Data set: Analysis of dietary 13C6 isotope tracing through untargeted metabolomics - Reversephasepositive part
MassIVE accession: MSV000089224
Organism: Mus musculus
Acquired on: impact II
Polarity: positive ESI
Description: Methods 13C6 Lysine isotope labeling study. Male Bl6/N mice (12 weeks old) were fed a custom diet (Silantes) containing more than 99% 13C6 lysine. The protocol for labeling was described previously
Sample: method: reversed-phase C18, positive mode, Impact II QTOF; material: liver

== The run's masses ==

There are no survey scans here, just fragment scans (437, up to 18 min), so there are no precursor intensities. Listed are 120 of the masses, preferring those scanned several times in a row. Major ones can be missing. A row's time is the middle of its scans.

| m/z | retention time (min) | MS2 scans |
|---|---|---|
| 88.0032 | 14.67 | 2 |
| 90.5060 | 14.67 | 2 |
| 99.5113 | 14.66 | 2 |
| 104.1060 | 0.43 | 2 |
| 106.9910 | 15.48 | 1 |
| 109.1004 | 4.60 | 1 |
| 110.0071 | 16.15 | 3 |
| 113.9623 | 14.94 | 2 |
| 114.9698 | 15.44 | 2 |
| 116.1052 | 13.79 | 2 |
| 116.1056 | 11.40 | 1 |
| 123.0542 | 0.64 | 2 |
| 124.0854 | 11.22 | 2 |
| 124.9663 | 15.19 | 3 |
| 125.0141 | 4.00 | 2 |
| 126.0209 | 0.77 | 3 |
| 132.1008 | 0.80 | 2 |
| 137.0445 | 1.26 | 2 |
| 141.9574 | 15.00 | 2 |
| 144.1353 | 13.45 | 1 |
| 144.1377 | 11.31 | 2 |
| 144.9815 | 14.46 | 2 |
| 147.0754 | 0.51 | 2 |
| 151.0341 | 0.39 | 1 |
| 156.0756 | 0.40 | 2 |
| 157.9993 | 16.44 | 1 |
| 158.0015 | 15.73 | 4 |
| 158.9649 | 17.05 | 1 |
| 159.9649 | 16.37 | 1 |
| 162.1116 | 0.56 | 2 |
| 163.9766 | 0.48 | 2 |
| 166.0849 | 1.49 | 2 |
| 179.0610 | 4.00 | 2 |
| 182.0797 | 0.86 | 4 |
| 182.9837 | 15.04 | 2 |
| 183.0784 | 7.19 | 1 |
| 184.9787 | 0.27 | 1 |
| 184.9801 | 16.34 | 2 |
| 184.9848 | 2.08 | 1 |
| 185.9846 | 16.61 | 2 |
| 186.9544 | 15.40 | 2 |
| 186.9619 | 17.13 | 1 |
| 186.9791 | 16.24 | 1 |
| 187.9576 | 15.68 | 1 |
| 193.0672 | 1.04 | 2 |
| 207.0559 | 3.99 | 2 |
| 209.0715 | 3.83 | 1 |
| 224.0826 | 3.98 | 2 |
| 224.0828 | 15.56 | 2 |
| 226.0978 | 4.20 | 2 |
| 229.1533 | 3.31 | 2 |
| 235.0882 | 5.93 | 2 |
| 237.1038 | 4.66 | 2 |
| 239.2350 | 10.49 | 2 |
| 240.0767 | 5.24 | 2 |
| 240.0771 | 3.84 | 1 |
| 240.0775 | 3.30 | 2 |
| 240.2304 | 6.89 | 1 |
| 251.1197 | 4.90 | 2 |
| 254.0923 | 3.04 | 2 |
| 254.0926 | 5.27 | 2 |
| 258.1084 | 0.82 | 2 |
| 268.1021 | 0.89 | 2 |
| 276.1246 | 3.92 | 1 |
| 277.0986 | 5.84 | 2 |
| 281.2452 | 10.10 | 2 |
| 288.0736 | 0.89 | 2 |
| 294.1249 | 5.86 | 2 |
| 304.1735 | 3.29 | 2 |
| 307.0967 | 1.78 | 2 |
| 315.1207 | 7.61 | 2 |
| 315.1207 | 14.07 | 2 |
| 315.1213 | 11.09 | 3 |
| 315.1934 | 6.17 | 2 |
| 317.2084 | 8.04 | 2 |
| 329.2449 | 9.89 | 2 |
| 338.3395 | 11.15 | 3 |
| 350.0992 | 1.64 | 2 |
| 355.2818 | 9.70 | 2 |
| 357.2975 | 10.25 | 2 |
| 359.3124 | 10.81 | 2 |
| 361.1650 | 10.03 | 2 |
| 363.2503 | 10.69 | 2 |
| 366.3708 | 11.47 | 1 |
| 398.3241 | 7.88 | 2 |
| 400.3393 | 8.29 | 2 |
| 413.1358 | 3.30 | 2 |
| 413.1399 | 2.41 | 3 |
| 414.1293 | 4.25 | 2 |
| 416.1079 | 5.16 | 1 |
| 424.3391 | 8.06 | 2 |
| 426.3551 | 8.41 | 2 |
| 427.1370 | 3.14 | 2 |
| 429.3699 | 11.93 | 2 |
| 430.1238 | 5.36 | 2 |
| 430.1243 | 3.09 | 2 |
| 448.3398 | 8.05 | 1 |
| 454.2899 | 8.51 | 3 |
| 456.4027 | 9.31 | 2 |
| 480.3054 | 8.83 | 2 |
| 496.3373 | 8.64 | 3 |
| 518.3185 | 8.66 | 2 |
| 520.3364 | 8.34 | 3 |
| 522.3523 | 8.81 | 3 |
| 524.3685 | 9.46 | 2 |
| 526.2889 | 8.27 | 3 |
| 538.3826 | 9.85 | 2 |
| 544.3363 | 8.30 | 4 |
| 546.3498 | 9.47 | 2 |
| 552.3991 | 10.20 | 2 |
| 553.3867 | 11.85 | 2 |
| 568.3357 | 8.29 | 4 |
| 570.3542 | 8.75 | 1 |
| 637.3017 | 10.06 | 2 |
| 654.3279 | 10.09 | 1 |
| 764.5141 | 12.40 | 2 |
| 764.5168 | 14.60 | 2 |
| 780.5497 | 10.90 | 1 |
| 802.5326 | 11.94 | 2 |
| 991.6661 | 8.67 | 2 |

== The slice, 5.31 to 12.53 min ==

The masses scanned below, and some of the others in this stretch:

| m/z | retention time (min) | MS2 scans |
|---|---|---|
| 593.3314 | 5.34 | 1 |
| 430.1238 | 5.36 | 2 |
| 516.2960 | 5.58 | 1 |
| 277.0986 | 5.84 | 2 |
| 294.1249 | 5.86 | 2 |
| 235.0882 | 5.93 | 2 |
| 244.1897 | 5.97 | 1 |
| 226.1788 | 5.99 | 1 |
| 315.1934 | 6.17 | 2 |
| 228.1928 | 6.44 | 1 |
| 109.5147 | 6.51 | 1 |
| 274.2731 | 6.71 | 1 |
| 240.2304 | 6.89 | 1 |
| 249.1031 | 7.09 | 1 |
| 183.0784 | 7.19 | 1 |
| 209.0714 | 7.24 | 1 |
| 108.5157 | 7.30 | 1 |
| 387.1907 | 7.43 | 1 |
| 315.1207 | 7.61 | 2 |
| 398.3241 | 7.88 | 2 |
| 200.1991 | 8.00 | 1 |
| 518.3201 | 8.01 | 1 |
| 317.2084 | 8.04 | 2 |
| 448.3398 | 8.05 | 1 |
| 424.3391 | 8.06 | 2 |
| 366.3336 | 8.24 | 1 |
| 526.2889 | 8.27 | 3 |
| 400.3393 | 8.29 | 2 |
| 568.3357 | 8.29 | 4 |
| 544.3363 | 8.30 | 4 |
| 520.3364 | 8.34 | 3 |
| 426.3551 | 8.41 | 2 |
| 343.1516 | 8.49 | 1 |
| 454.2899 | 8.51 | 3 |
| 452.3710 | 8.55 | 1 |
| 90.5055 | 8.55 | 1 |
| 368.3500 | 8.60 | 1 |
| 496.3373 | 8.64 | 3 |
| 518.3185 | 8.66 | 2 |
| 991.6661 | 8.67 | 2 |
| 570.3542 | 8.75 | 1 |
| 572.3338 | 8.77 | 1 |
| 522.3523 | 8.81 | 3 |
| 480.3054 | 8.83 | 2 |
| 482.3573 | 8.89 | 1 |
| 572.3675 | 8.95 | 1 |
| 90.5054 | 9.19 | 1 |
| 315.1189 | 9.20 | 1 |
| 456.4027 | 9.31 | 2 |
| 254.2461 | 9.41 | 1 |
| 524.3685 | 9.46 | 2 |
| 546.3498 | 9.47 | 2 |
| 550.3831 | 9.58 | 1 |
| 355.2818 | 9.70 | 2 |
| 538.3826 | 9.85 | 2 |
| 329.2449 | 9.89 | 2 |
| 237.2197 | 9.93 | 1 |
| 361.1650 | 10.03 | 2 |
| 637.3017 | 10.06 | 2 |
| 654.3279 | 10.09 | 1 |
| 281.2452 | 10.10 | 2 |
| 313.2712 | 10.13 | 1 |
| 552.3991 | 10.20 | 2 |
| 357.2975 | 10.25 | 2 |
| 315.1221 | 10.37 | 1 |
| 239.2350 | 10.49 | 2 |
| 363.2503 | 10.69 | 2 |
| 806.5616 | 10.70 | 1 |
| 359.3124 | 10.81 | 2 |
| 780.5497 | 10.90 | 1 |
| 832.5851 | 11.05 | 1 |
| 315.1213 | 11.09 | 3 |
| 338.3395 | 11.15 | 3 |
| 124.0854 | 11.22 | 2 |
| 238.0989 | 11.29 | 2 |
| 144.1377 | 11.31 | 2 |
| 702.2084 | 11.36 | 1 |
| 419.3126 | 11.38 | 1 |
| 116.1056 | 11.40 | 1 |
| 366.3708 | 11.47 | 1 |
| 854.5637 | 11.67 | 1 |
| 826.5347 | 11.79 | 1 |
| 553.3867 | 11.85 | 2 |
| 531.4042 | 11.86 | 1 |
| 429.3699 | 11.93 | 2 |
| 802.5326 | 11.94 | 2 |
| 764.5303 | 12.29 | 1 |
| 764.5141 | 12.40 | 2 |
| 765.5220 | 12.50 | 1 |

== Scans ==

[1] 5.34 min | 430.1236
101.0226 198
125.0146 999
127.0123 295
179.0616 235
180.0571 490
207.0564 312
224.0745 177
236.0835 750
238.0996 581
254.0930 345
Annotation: Likely formula C19H24ClNO8 ([M+H]+, ion C19H25ClNO8+). Confidence 0.77.
Annotated peaks: m/z 101.0226 C4H5O3+ | m/z 125.0146 C7H6Cl+ | m/z 179.0616 C11H12Cl+ | m/z 180.0571 C10H11ClN+ | m/z 207.0564 C12H12ClO+ | m/z 224.0745 C7H14NO7+ | m/z 236.0835 C13H15ClNO+ | m/z 254.0930 C13H17ClNO2+
Possible structures for C19H24ClNO8 [M+H]+ (probability): CN(OC1OC(C(=O)O)C(O)C(O)C1O)C1(c2ccccc2Cl)CCCCC1=O (in silico): 15% | something else: 85%

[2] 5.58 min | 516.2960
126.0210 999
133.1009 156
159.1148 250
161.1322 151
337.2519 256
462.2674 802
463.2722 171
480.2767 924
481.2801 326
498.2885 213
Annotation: [M+H]+ of C26H45NO7S; best candidate, uncertain: taurohyocholic acid, CC(CCC(=O)NCCS(=O)(=O)O)C1CCC2C3C(O)C(O)C4CC(O)CCC4(C)C3CCC12C. Confidence 0.54. Class: Steroids and steroid derivatives.
Annotated peaks: m/z 126.0210 C2H8NO3S+ | m/z 133.1009 C10H13+ | m/z 161.1322 C12H17+ | m/z 337.2519 C24H33O+ | m/z 462.2674 C26H40NO4S+ (3 H2O lost) | m/z 480.2767 C26H42NO5S+ (2 H2O lost) | m/z 498.2885 C26H44NO6S+ (H2O lost)
Possible structures for C26H45NO7S [M+H]+ (probability): taurohyocholic acid, CC(CCC(=O)NCCS(=O)(=O)O)C1CCC2C3C(O)C(O)C4CC(O)CCC4(C)C3CCC12C: 54% | CC(CCC(=O)NCCS(=O)(=O)O)C1CCC2C3CC(O)C4CC(O)CCC4(C)C3CC(O)C12C: 7% | CC(CCC(=O)NCCS(=O)(=O)O)C1CCC2C3(O)CCC4CC(O)CCC4(C)C3CC(O)C12C: 5% | something else: 34%

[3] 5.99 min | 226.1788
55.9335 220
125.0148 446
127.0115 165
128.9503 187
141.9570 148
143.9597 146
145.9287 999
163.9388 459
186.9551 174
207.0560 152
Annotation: Reads as inorganic or metal-containing ion. Confidence 0.80.

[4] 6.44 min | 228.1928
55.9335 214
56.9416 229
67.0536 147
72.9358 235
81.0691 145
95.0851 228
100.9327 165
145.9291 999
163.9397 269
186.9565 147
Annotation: Reads as inorganic or metal-containing ion. Confidence 0.80.

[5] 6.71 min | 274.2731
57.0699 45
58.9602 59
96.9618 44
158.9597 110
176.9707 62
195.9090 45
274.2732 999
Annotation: Tentative composition C16H36NO2+.

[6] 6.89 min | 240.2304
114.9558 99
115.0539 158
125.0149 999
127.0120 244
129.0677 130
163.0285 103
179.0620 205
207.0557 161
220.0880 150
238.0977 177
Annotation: No confident match or formula.

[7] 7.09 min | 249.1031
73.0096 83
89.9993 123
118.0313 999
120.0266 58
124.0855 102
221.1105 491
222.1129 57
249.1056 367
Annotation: Ranked ion formulas (unconfirmed): C13H17N2OS+, score 0.70. The first would be C13H16N2OS as [M+H]+. If C13H17N2OS+: assigned ions: 221.1105 C12H17N2S+, 118.0313 C4H8NOS+, 89.9993 C2H4NOS+, 73.0096 C3H5S+.

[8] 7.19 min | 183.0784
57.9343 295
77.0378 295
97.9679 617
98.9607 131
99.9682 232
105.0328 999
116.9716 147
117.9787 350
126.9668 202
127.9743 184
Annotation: [M+H]+ of C13H10O, probably Benzophenone, O=C(c1ccccc1)c1ccccc1. Much of the strong signal is not assigned to this ion.

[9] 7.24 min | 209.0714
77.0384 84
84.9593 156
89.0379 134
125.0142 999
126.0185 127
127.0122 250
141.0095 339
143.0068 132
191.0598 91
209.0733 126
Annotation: Likely formula C12H13ClO ([M+H]+, ion C12H14ClO+). Confidence 0.81.
Annotated peaks: m/z 77.0384 C6H5+ | m/z 89.0379 C7H5+ | m/z 125.0142 C7H6Cl+ (C5H8O lost) | m/z 141.0095 C7H6ClO+ (C5H8 lost) | m/z 209.0733 precursor
Possible structures for C12H13ClO [M+H]+ (probability): (2-chlorophenyl)-cyclopentylmethanone, O=C(c1ccccc1Cl)C1CCCC1: 18% | (4-chlorophenyl)-cyclopentylmethanone, O=C(c1ccc(Cl)cc1)C1CCCC1: 6% | something else: 76%

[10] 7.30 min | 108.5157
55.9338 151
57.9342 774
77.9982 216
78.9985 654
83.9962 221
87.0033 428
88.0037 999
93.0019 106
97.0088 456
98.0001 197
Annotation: Reads as inorganic or metal-containing ion. This scan alone may not settle the call. Confidence 0.56.

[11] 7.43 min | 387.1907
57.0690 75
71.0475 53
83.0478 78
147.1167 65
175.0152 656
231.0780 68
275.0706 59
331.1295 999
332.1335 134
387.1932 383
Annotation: Tentative composition C19H32O6P+. Confidence 0.66.
Annotated peaks: m/z 57.0690 C4H9+ | m/z 83.0478 C5H7O+ | m/z 147.1167 C11H15+ | m/z 175.0152 C6H8O4P+ | m/z 231.0780 C10H16O4P+ | m/z 331.1295 C15H24O6P+ (C4H8 lost) | m/z 387.1932 precursor
Possible structures for C19H31O6P [M+H]+ (probability): CC(C)(C)c1ccc(OP2(=O)OCC(CO)(CO)CO2)c(C(C)(C)C)c1 (in silico): 18% | something else: 82%

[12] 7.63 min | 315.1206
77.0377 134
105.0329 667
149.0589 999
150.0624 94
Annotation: Likely Diethylene glycol dibenzoate, O=C(OCCOCCOC(=O)c1ccccc1)c1ccccc1 or a close isomer (C18H18O5, [M+H]+). Confidence 0.88.
Annotated peaks: m/z 77.0377 C6H5+ | m/z 105.0329 C7H5O+ | m/z 149.0589 C9H9O2+
Possible structures for C18H18O5 [M+H]+ (probability): Diethylene glycol dibenzoate, O=C(OCCOCCOC(=O)c1ccccc1)c1ccccc1: 42% | something else: 58%

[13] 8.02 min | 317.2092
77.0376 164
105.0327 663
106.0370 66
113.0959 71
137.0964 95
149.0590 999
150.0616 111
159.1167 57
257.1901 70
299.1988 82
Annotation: Tentative composition C20H29O3+. The call may need more than this one scan. Confidence 0.58.
Annotated peaks: m/z 77.0376 C6H5+ | m/z 105.0327 C7H5O+ | m/z 113.0959 C7H13O+ | m/z 149.0590 C9H9O2+ | m/z 159.1167 C12H15+ | m/z 257.1901 C18H25O+ (C2H4O2 lost) | m/z 299.1988 C20H27O2+ (H2O lost)

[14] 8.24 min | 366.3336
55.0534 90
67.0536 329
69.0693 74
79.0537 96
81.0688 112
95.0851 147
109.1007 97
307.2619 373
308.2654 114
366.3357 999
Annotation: A weak lead: FA 18:2 ester of choline, C23H44NO2, [M]+. Confidence 0.63.
Annotated peaks: m/z 55.0534 C4H7+ | m/z 67.0536 C5H7+ | m/z 69.0693 C5H9+ | m/z 79.0537 C6H7+ | m/z 81.0688 C6H9+ | m/z 95.0851 C7H11+ | m/z 109.1007 C8H13+ | m/z 307.2619 C20H35O2+ (C3H9N lost) | m/z 366.3357 precursor

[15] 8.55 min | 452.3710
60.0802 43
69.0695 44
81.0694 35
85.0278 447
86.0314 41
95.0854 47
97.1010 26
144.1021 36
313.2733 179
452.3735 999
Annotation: Ion formula C27H50NO4+; adduct and structure open. Confidence 1.00. Class: Fatty Acyls.
Annotated peaks: m/z 60.0802 C3H10N+ | m/z 69.0695 C5H9+ | m/z 81.0694 C6H9+ | m/z 85.0278 C4H5O2+ | m/z 95.0854 C7H11+ | m/z 97.1010 C7H13+ | m/z 144.1021 C7H14NO2+ | m/z 313.2733 C19H37O3+ | m/z 452.3735 precursor

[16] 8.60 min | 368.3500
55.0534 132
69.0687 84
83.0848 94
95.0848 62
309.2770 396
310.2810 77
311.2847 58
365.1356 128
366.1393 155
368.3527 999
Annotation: Tentative composition C23H46NO2+. Confidence 0.79.
Annotated peaks: m/z 55.0534 C4H7+ | m/z 69.0687 C5H9+ | m/z 83.0848 C6H11+ | m/z 95.0848 C7H11+ | m/z 309.2770 C20H37O2+ (C3H9N lost) | m/z 368.3527 precursor

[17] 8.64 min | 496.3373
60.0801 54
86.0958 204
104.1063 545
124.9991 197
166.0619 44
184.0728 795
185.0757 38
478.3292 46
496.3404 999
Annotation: lysophosphatidylcholine; LPC 16:0; C24H50NO7P; [M+H]+.
Annotated peaks: m/z 60.0801 C3H10N+ | m/z 86.0958 C5H12N+ | m/z 104.1063 C5H14NO+ | m/z 124.9991 C2H6O4P+ | m/z 166.0619 C5H13NO3P+ | m/z 184.0728 C5H15NO4P+ | m/z 478.3292 C24H49NO6P+ (H2O lost) | m/z 496.3404 precursor

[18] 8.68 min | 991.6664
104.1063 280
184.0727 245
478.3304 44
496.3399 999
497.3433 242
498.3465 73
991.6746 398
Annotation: Comes out with scan 17, and together they fit one molecule, C24H50NO7P, as [M+H]+ there and [2M+H]+ here. That would make the ion C48H101N2O14P2+.
Annotated peaks: m/z 104.1063 C5H14NO+ | m/z 184.0727 C5H15NO4P+ | m/z 478.3304 C31H44NO3+ | m/z 991.6746 precursor

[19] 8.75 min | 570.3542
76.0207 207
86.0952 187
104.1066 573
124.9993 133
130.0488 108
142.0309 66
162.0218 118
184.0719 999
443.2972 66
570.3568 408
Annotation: [M+H]+ of LPC 22:5, C30H52NO7P (rule-based lipid annotation).
Annotated peaks: m/z 86.0952 C5H12N+ | m/z 104.1066 C5H14NO+ | m/z 124.9993 C2H6O4P+ | m/z 130.0488 C5H8NO3+ | m/z 184.0719 C5H15NO4P+ | m/z 570.3568 precursor

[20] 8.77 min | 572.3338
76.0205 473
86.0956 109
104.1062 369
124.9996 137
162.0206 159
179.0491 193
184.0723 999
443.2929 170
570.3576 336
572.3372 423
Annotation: Precursor loses C5H7NO3 to 443.2929. Low-mass fragments fit 104.1062 C5H14NO+, 86.0956 C5H12N+.

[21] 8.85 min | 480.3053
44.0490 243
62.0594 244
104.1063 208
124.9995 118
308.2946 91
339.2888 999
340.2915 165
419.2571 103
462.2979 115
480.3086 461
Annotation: Ion formula C23H47NO7P+; adduct and structure open. Confidence 0.99. Class: Glycerophospholipids.
Annotated peaks: m/z 44.0490 C2H6N+ | m/z 62.0594 C2H8NO+ | m/z 104.1063 C5H14NO+ | m/z 124.9995 C2H6O4P+ | m/z 308.2946 C20H38NO+ | m/z 339.2888 C21H39O3+ | m/z 462.2979 C23H45NO6P+ (H2O lost) | m/z 480.3086 precursor

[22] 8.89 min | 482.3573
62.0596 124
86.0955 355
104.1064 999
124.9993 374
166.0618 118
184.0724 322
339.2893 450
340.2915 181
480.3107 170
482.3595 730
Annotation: Probably LPC O-16:0, C24H52NO6P, as [M+H]+. Confidence 0.71.
Annotated peaks: m/z 62.0596 C2H8NO+ | m/z 86.0955 C5H12N+ | m/z 104.1064 C5H14NO+ | m/z 124.9993 C2H6O4P+ | m/z 166.0618 C5H13NO3P+ | m/z 184.0724 C5H15NO4P+ | m/z 339.2893 C21H39O3+ | m/z 482.3595 precursor

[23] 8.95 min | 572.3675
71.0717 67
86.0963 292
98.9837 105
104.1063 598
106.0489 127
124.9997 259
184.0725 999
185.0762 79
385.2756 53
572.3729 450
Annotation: lysophosphatidylcholine; LPC 22:4; C30H54NO7P; [M+H]+.
Annotated peaks: m/z 86.0963 C5H12N+ | m/z 98.9837 H4O4P+ | m/z 104.1063 C5H14NO+ | m/z 106.0489 C3H8NO3+ | m/z 124.9997 C2H6O4P+ | m/z 184.0725 C5H15NO4P+ | m/z 572.3729 precursor

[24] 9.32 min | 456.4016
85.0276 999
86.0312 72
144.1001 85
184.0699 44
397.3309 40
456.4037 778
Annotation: Fragments are those of a acylcarnitine. Mass fits CAR 20:0, C27H53NO4, as [M+H]+. Branching and the place of the chain on the backbone are not determined.
Annotated peaks: m/z 85.0276 C4H5O2+ | m/z 144.1001 C7H14NO2+ | m/z 397.3309 C24H45O4+ (C3H9N lost) | m/z 456.4037 precursor

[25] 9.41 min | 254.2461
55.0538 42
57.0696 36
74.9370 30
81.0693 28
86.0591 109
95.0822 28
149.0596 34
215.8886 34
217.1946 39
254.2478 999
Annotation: Ion formula C16H32NO+; adduct and structure open. Confidence 0.94.
Annotated peaks: m/z 55.0538 C4H7+ | m/z 57.0696 C4H9+ | m/z 81.0693 C6H9+ | m/z 86.0591 C4H8NO+ | m/z 254.2478 precursor

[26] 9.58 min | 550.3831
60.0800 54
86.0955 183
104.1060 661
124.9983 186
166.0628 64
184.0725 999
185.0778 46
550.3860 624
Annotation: Level 3: LPC 20:1 | C28H56NO7P | [M+H]+.
Annotated peaks: m/z 60.0800 C3H10N+ | m/z 86.0955 C5H12N+ | m/z 104.1060 C5H14NO+ | m/z 124.9983 C2H6O4P+ | m/z 166.0628 C5H13NO3P+ | m/z 184.0725 C5H15NO4P+ | m/z 550.3860 precursor

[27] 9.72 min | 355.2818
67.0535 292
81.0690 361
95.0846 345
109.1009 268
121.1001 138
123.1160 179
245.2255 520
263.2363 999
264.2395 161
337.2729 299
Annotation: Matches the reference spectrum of MG 18:2: C21H38O4, ion [M+H]+. Double-bond position and branching are not determined. Belongs to monoacylglycerol.
Annotated peaks: m/z 81.0690 C6H9+ | m/z 95.0846 C7H11+ | m/z 109.1009 C8H13+ | m/z 121.1001 C9H13+ | m/z 123.1160 C9H15+ | m/z 245.2255 C18H29+ | m/z 263.2363 C18H31O+ (C3H8O3 lost) | m/z 337.2729 C21H37O3+ (H2O lost)

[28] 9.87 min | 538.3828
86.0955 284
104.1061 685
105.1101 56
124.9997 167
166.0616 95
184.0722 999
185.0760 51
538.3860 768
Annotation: [M+H]+ of LPC 19:0, C27H56NO7P (rule-based lipid annotation).
Annotated peaks: m/z 86.0955 C5H12N+ | m/z 104.1061 C5H14NO+ | m/z 124.9997 C2H6O4P+ | m/z 166.0616 C5H13NO3P+ | m/z 184.0722 C5H15NO4P+ | m/z 538.3860 precursor

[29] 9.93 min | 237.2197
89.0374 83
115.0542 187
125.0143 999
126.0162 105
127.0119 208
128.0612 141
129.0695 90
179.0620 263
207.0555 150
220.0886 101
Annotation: Tentative composition C16H29O+. Another ion of the same compound would help confirm this. Much of the strong signal is not assigned to this ion.

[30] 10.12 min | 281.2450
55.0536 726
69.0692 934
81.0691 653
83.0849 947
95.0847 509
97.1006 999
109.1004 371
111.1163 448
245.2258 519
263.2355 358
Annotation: Ion formula C18H33O2+; adduct and structure open. Confidence 1.00. Class: Fatty Acyls.
Annotated peaks: m/z 55.0536 C4H7+ | m/z 69.0692 C5H9+ | m/z 81.0691 C6H9+ | m/z 83.0849 C6H11+ | m/z 95.0847 C7H11+ | m/z 97.1006 C7H13+ | m/z 109.1004 C8H13+ | m/z 111.1163 C8H15+ | m/z 245.2258 C18H29+ (2 H2O lost) | m/z 263.2355 C18H31O+ (H2O lost)

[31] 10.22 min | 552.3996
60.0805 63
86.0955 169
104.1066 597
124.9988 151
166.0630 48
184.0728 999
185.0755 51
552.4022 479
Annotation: lysophosphatidylcholine; LPC 20:0; C28H58NO7P; [M+H]+.
Annotated peaks: m/z 60.0805 C3H10N+ | m/z 86.0955 C5H12N+ | m/z 104.1066 C5H14NO+ | m/z 124.9988 C2H6O4P+ | m/z 184.0728 C5H15NO4P+ | m/z 552.4022 precursor

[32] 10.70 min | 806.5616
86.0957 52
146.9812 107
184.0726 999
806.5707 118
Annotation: Likely formula C46H80NO8P ([M+H]+, ion C46H81NO8P+). Confidence 0.94. Class: Glycerophospholipids.
Annotated peaks: m/z 86.0957 C5H12N+ | m/z 184.0726 C5H15NO4P+ | m/z 806.5707 precursor

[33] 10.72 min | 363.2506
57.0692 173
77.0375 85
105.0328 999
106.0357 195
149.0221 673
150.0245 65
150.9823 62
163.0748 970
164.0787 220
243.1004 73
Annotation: Likely formula C22H34O4 ([M+H]+, ion C22H35O4+). Confidence 0.91. Class: Benzene and substituted derivatives.
Annotated peaks: m/z 57.0692 C4H9+ | m/z 77.0375 C6H5+ | m/z 105.0328 C7H5O+ | m/z 149.0221 C8H5O3+ | m/z 163.0748 C10H11O2+

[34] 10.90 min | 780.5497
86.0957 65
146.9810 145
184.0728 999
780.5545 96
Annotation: Likely formula C44H78NO8P ([M+H]+, ion C44H79NO8P+). Confidence 0.98. Class: Glycerophospholipids.
Annotated peaks: m/z 86.0957 C5H12N+ | m/z 184.0728 C5H15NO4P+ | m/z 780.5545 precursor

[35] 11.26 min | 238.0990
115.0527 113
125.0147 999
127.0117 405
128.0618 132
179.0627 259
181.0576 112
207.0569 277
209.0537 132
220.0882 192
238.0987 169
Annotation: Likely Ketamine, CNC1(c2ccccc2Cl)CCCCC1=O or a close isomer (C13H16ClNO, [M+H]+). Confidence 0.87. Class: Benzene and substituted derivatives.
Annotated peaks: m/z 115.0527 C9H7+ | m/z 125.0147 C7H6Cl+ | m/z 128.0618 C10H8+• | m/z 207.0569 C12H12ClO+ (CH5N lost) | m/z 220.0882 C13H15ClN+ (H2O lost) | m/z 238.0987 precursor
Possible structures for C13H16ClNO [M+H]+ (probability): Ketamine, CNC1(c2ccccc2Cl)CCCCC1=O: 33% | 1-(2-chlorophenyl)-2-methyliminocyclohexan-1-ol, CN=C1CCCCC1(O)c1ccccc1Cl: 16% | 2-(2-chlorophenyl)-3-(methylamino)cyclohexan-1-one, CNC1CCCC(=O)C1c1ccccc1Cl: 4% | something else: 47%

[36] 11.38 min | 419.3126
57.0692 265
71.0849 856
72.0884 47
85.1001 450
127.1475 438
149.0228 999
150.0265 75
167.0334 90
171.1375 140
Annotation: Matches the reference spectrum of Bis(3,5,5-trimethylhexyl) phthalate. Formula C26H42O4, ion [M+H]+, structure CC(CCOC(=O)c1ccccc1C(=O)OCCC(C)CC(C)(C)C)CC(C)(C)C. Isomers are not excluded.
Annotated peaks: m/z 57.0692 C4H9+ | m/z 71.0849 C5H11+ | m/z 85.1001 C6H13+ | m/z 127.1475 C9H19+ | m/z 149.0228 C8H5O3+ | m/z 167.0334 C8H7O4+

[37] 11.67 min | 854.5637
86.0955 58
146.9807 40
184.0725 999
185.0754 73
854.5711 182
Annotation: Lipid PC 42:10 (C50H80NO8P, [M+H]+); chains and positions are not fixed. Confidence 0.96.
Annotated peaks: m/z 86.0955 C5H12N+ | m/z 184.0725 C5H15NO4P+ | m/z 854.5711 precursor

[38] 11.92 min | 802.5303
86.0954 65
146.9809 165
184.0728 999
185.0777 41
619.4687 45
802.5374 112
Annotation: Tentative composition C44H78NNaO8P+. Confidence 0.87. Class: Glycerophospholipids.
Annotated peaks: m/z 86.0954 C5H12N+ | m/z 146.9809 C2H5NaO4P+ | m/z 802.5374 precursor

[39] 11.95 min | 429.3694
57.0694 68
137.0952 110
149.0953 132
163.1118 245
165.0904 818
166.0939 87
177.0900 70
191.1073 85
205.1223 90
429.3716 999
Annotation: Ion formula C29H49O2+; adduct and structure open. Confidence 0.98. Class: Prenol lipids.
Annotated peaks: m/z 57.0694 C4H9+ | m/z 137.0952 C9H13O+ | m/z 149.0953 C10H13O+ | m/z 163.1118 C11H15O+ | m/z 165.0904 C10H13O2+ | m/z 177.0900 C11H13O2+ | m/z 205.1223 C13H17O2+ | m/z 429.3716 precursor
Possible structures for C29H48O2 [M+H]+ (probability): Cc1c(C)c2c(c(C)c1O)CCC(C)(C=CCC(C)CCCC(C)CCCC(C)C)O2: 26% | something else: 74%

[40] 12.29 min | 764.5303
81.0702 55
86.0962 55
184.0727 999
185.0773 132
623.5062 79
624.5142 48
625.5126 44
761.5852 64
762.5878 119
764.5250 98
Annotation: Low-mass fragments fit 86.0962 C5H12N+, 81.0702 C6H9+.

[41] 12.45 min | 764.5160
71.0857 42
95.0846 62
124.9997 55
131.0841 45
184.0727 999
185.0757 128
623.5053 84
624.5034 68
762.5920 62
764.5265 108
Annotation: Ion formula C43H75NO8P+; adduct and structure open. Confidence 0.99.
Annotated peaks: m/z 71.0857 C5H11+ | m/z 95.0846 C7H11+ | m/z 124.9997 C2H6O4P+ | m/z 131.0841 C10H11+ | m/z 184.0727 C5H15NO4P+ | m/z 764.5265 precursor

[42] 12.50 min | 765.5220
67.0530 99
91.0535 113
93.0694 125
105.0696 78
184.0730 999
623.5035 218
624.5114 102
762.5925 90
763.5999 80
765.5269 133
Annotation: Tentative composition C43H75NO8P+.

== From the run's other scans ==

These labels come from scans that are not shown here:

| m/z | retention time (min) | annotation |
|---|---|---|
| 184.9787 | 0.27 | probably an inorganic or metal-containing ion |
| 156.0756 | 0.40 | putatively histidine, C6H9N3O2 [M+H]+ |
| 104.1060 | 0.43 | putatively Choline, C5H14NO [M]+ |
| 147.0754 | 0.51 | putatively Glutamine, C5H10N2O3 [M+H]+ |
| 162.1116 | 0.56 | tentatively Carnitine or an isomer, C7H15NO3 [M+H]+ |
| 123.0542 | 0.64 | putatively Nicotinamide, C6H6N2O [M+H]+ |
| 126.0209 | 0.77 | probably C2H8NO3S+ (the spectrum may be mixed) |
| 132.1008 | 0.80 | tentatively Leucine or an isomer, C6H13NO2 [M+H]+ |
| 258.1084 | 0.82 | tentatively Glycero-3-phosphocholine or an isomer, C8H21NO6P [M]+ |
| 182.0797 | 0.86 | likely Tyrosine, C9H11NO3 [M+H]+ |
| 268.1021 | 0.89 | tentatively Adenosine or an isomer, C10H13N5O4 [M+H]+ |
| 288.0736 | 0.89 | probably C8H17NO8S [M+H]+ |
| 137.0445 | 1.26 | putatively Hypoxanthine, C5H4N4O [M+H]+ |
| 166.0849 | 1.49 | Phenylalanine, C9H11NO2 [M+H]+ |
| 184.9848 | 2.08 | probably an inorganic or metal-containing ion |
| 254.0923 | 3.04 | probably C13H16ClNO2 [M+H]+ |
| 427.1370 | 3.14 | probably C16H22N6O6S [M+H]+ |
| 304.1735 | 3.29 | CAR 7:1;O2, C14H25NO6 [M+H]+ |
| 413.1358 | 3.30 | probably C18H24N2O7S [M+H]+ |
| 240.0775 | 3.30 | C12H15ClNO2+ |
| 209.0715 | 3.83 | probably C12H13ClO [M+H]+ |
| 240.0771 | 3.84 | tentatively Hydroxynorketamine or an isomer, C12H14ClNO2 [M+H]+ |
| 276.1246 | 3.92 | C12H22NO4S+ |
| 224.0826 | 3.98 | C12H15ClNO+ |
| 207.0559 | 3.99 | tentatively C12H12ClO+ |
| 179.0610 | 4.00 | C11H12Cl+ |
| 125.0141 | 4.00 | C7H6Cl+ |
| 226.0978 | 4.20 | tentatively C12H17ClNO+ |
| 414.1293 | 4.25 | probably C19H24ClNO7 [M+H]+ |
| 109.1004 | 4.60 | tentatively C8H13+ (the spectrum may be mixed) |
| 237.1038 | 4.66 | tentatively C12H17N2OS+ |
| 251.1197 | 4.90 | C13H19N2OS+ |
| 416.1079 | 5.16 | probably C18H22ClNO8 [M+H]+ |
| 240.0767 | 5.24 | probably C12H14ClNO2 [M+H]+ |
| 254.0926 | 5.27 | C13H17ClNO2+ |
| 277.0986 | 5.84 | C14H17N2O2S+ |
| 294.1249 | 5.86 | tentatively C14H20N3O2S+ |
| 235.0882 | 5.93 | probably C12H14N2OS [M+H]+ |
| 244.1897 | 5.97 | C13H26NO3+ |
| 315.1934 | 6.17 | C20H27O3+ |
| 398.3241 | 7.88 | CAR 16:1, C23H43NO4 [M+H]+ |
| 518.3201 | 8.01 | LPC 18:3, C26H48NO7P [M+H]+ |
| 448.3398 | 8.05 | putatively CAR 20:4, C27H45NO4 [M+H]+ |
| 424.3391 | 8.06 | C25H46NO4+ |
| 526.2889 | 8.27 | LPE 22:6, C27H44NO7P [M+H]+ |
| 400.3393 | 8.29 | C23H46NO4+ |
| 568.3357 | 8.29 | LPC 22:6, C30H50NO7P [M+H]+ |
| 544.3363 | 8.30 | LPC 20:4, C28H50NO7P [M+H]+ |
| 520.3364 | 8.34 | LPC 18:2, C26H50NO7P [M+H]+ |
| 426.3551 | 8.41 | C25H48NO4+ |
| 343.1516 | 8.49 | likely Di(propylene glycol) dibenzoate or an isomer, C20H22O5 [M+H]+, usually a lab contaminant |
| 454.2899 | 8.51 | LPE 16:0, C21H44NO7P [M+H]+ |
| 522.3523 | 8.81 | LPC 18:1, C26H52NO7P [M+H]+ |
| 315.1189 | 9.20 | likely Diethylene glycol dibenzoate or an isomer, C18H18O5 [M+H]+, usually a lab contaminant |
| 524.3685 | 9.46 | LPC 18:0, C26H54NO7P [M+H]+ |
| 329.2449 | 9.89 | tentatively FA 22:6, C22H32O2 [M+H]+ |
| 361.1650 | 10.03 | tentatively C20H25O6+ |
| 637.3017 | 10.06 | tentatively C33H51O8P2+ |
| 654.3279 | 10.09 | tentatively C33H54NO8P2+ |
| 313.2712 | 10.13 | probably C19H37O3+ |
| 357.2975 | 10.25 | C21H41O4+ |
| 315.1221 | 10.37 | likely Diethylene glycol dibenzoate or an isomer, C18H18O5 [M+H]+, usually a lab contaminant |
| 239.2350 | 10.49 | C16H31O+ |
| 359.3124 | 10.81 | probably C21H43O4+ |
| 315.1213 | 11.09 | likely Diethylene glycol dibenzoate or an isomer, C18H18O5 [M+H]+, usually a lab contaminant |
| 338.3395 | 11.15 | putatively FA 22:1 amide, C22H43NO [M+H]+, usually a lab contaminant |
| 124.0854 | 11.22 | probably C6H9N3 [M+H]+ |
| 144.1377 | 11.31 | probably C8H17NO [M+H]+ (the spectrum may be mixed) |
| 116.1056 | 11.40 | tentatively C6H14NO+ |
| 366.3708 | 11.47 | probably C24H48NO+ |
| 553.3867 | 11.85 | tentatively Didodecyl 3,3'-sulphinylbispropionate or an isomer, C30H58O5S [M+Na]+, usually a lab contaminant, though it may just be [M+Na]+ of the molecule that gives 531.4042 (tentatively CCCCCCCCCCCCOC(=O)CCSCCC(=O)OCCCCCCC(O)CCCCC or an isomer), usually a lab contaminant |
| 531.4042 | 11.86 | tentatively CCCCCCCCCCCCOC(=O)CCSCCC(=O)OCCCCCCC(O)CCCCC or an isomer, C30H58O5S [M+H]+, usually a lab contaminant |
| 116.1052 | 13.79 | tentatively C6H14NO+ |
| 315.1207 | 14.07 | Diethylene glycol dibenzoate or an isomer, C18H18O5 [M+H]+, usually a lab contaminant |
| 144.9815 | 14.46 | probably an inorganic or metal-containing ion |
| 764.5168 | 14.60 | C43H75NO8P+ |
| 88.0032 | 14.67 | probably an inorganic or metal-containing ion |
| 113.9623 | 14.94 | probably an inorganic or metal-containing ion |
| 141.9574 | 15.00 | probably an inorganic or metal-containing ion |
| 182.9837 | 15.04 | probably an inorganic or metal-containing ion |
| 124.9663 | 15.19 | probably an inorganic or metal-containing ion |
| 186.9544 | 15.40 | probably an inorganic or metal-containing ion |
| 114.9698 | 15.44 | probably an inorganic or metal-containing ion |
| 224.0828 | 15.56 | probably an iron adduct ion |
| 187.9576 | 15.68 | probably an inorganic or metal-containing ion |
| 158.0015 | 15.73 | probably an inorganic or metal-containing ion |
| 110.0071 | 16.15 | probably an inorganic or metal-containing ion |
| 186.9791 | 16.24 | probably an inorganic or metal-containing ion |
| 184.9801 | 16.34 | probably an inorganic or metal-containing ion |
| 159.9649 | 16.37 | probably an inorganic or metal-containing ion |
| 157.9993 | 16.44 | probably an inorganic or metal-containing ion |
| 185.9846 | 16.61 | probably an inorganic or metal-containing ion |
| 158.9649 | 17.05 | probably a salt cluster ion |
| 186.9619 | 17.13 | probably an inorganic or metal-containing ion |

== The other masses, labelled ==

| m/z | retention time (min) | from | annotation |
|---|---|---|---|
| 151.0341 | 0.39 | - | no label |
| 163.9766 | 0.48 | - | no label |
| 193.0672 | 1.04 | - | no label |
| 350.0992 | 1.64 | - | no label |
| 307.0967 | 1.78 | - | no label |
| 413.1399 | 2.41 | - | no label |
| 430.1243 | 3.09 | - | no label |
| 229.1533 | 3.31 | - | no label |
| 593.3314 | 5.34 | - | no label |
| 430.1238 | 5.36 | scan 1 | probably C19H24ClNO8 [M+H]+ |
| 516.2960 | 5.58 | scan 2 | tentatively taurohyocholic acid, C26H45NO7S [M+H]+ |
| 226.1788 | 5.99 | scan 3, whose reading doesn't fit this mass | no label |
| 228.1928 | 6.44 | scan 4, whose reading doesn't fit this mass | no label |
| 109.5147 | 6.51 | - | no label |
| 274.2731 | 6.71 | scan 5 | tentatively C16H36NO2+ |
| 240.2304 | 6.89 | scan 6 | no label |
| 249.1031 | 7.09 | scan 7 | no label |
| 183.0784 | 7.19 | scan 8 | likely Benzophenone, C13H10O [M+H]+ (the spectrum may be mixed), usually a lab contaminant |
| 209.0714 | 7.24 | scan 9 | probably C12H13ClO [M+H]+ |
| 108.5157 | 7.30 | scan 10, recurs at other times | probably an inorganic or metal-containing ion (perhaps background, or a peak's tail) |
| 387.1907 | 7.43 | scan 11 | tentatively C19H32O6P+ |
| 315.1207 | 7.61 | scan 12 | likely Diethylene glycol dibenzoate or an isomer, C18H18O5 [M+H]+, usually a lab contaminant |
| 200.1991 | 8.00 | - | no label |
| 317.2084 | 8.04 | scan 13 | tentatively C20H29O3+ |
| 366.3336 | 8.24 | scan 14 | tentatively FA 18:2 ester of choline, C23H44NO2 [M]+ |
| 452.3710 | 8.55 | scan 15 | C27H50NO4+ |
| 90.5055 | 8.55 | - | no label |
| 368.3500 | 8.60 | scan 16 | tentatively C23H46NO2+ |
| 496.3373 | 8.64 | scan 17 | LPC 16:0, C24H50NO7P [M+H]+ |
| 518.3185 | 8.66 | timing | probably [M+Na]+ of the molecule that gives 496.3373 (LPC 16:0) |
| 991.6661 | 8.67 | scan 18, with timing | probably [2M+H]+ of the molecule that gives 496.3373 (LPC 16:0) |
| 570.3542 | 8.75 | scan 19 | LPC 22:5, C30H52NO7P [M+H]+ |
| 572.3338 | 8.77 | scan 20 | no label |
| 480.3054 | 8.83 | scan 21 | C23H47NO7P+ |
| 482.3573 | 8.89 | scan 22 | likely LPC O-16:0, C24H52NO6P [M+H]+ |
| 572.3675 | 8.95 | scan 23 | LPC 22:4, C30H54NO7P [M+H]+ |
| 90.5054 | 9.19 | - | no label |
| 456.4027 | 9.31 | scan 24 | CAR 20:0, C27H53NO4 [M+H]+ |
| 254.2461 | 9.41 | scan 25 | C16H32NO+ |
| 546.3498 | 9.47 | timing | probably [M+Na]+ of the molecule that gives 524.3685 (LPC 18:0) |
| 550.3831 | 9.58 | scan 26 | LPC 20:1, C28H56NO7P [M+H]+ |
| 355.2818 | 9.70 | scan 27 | putatively MG 18:2, C21H38O4 [M+H]+ |
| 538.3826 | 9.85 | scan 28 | LPC 19:0, C27H56NO7P [M+H]+ |
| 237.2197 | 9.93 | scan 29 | tentatively C16H29O+ (the spectrum may be mixed) |
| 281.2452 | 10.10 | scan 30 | C18H33O2+ |
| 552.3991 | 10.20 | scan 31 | LPC 20:0, C28H58NO7P [M+H]+ |
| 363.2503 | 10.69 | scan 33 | probably C22H34O4 [M+H]+ |
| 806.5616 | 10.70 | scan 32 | probably C46H80NO8P [M+H]+ |
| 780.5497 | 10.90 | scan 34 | probably C44H78NO8P [M+H]+ |
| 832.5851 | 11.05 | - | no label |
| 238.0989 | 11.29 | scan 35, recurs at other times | likely Ketamine or an isomer, C13H16ClNO [M+H]+ (perhaps background, or a peak's tail) |
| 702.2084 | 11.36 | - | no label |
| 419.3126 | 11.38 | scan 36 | putatively Bis(3,5,5-trimethylhexyl) phthalate or an isomer, C26H42O4 [M+H]+, usually a lab contaminant |
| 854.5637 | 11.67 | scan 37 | PC 42:10, C50H80NO8P [M+H]+ |
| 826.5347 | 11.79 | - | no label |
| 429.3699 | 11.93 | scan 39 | C29H49O2+ |
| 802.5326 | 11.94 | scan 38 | tentatively C44H78NNaO8P+ |
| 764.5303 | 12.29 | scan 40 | no label |
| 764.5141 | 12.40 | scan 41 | C43H75NO8P+ |
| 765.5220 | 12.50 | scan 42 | perhaps an isotope peak of C43H75NO8P+ |
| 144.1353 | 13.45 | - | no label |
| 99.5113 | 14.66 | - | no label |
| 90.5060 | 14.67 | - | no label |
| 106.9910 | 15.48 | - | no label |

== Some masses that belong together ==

- At 8.64 min, 3 masses probably come from one molecule, LPC 16:0 (C24H50NO7P): 496.3373 [M+H]+, 518.3185 [M+Na]+ and 991.6661 [2M+H]+.
- At 9.46 min, 2 masses probably come from one molecule, LPC 18:0 (C26H54NO7P): 524.3685 [M+H]+ and 546.3498 [M+Na]+.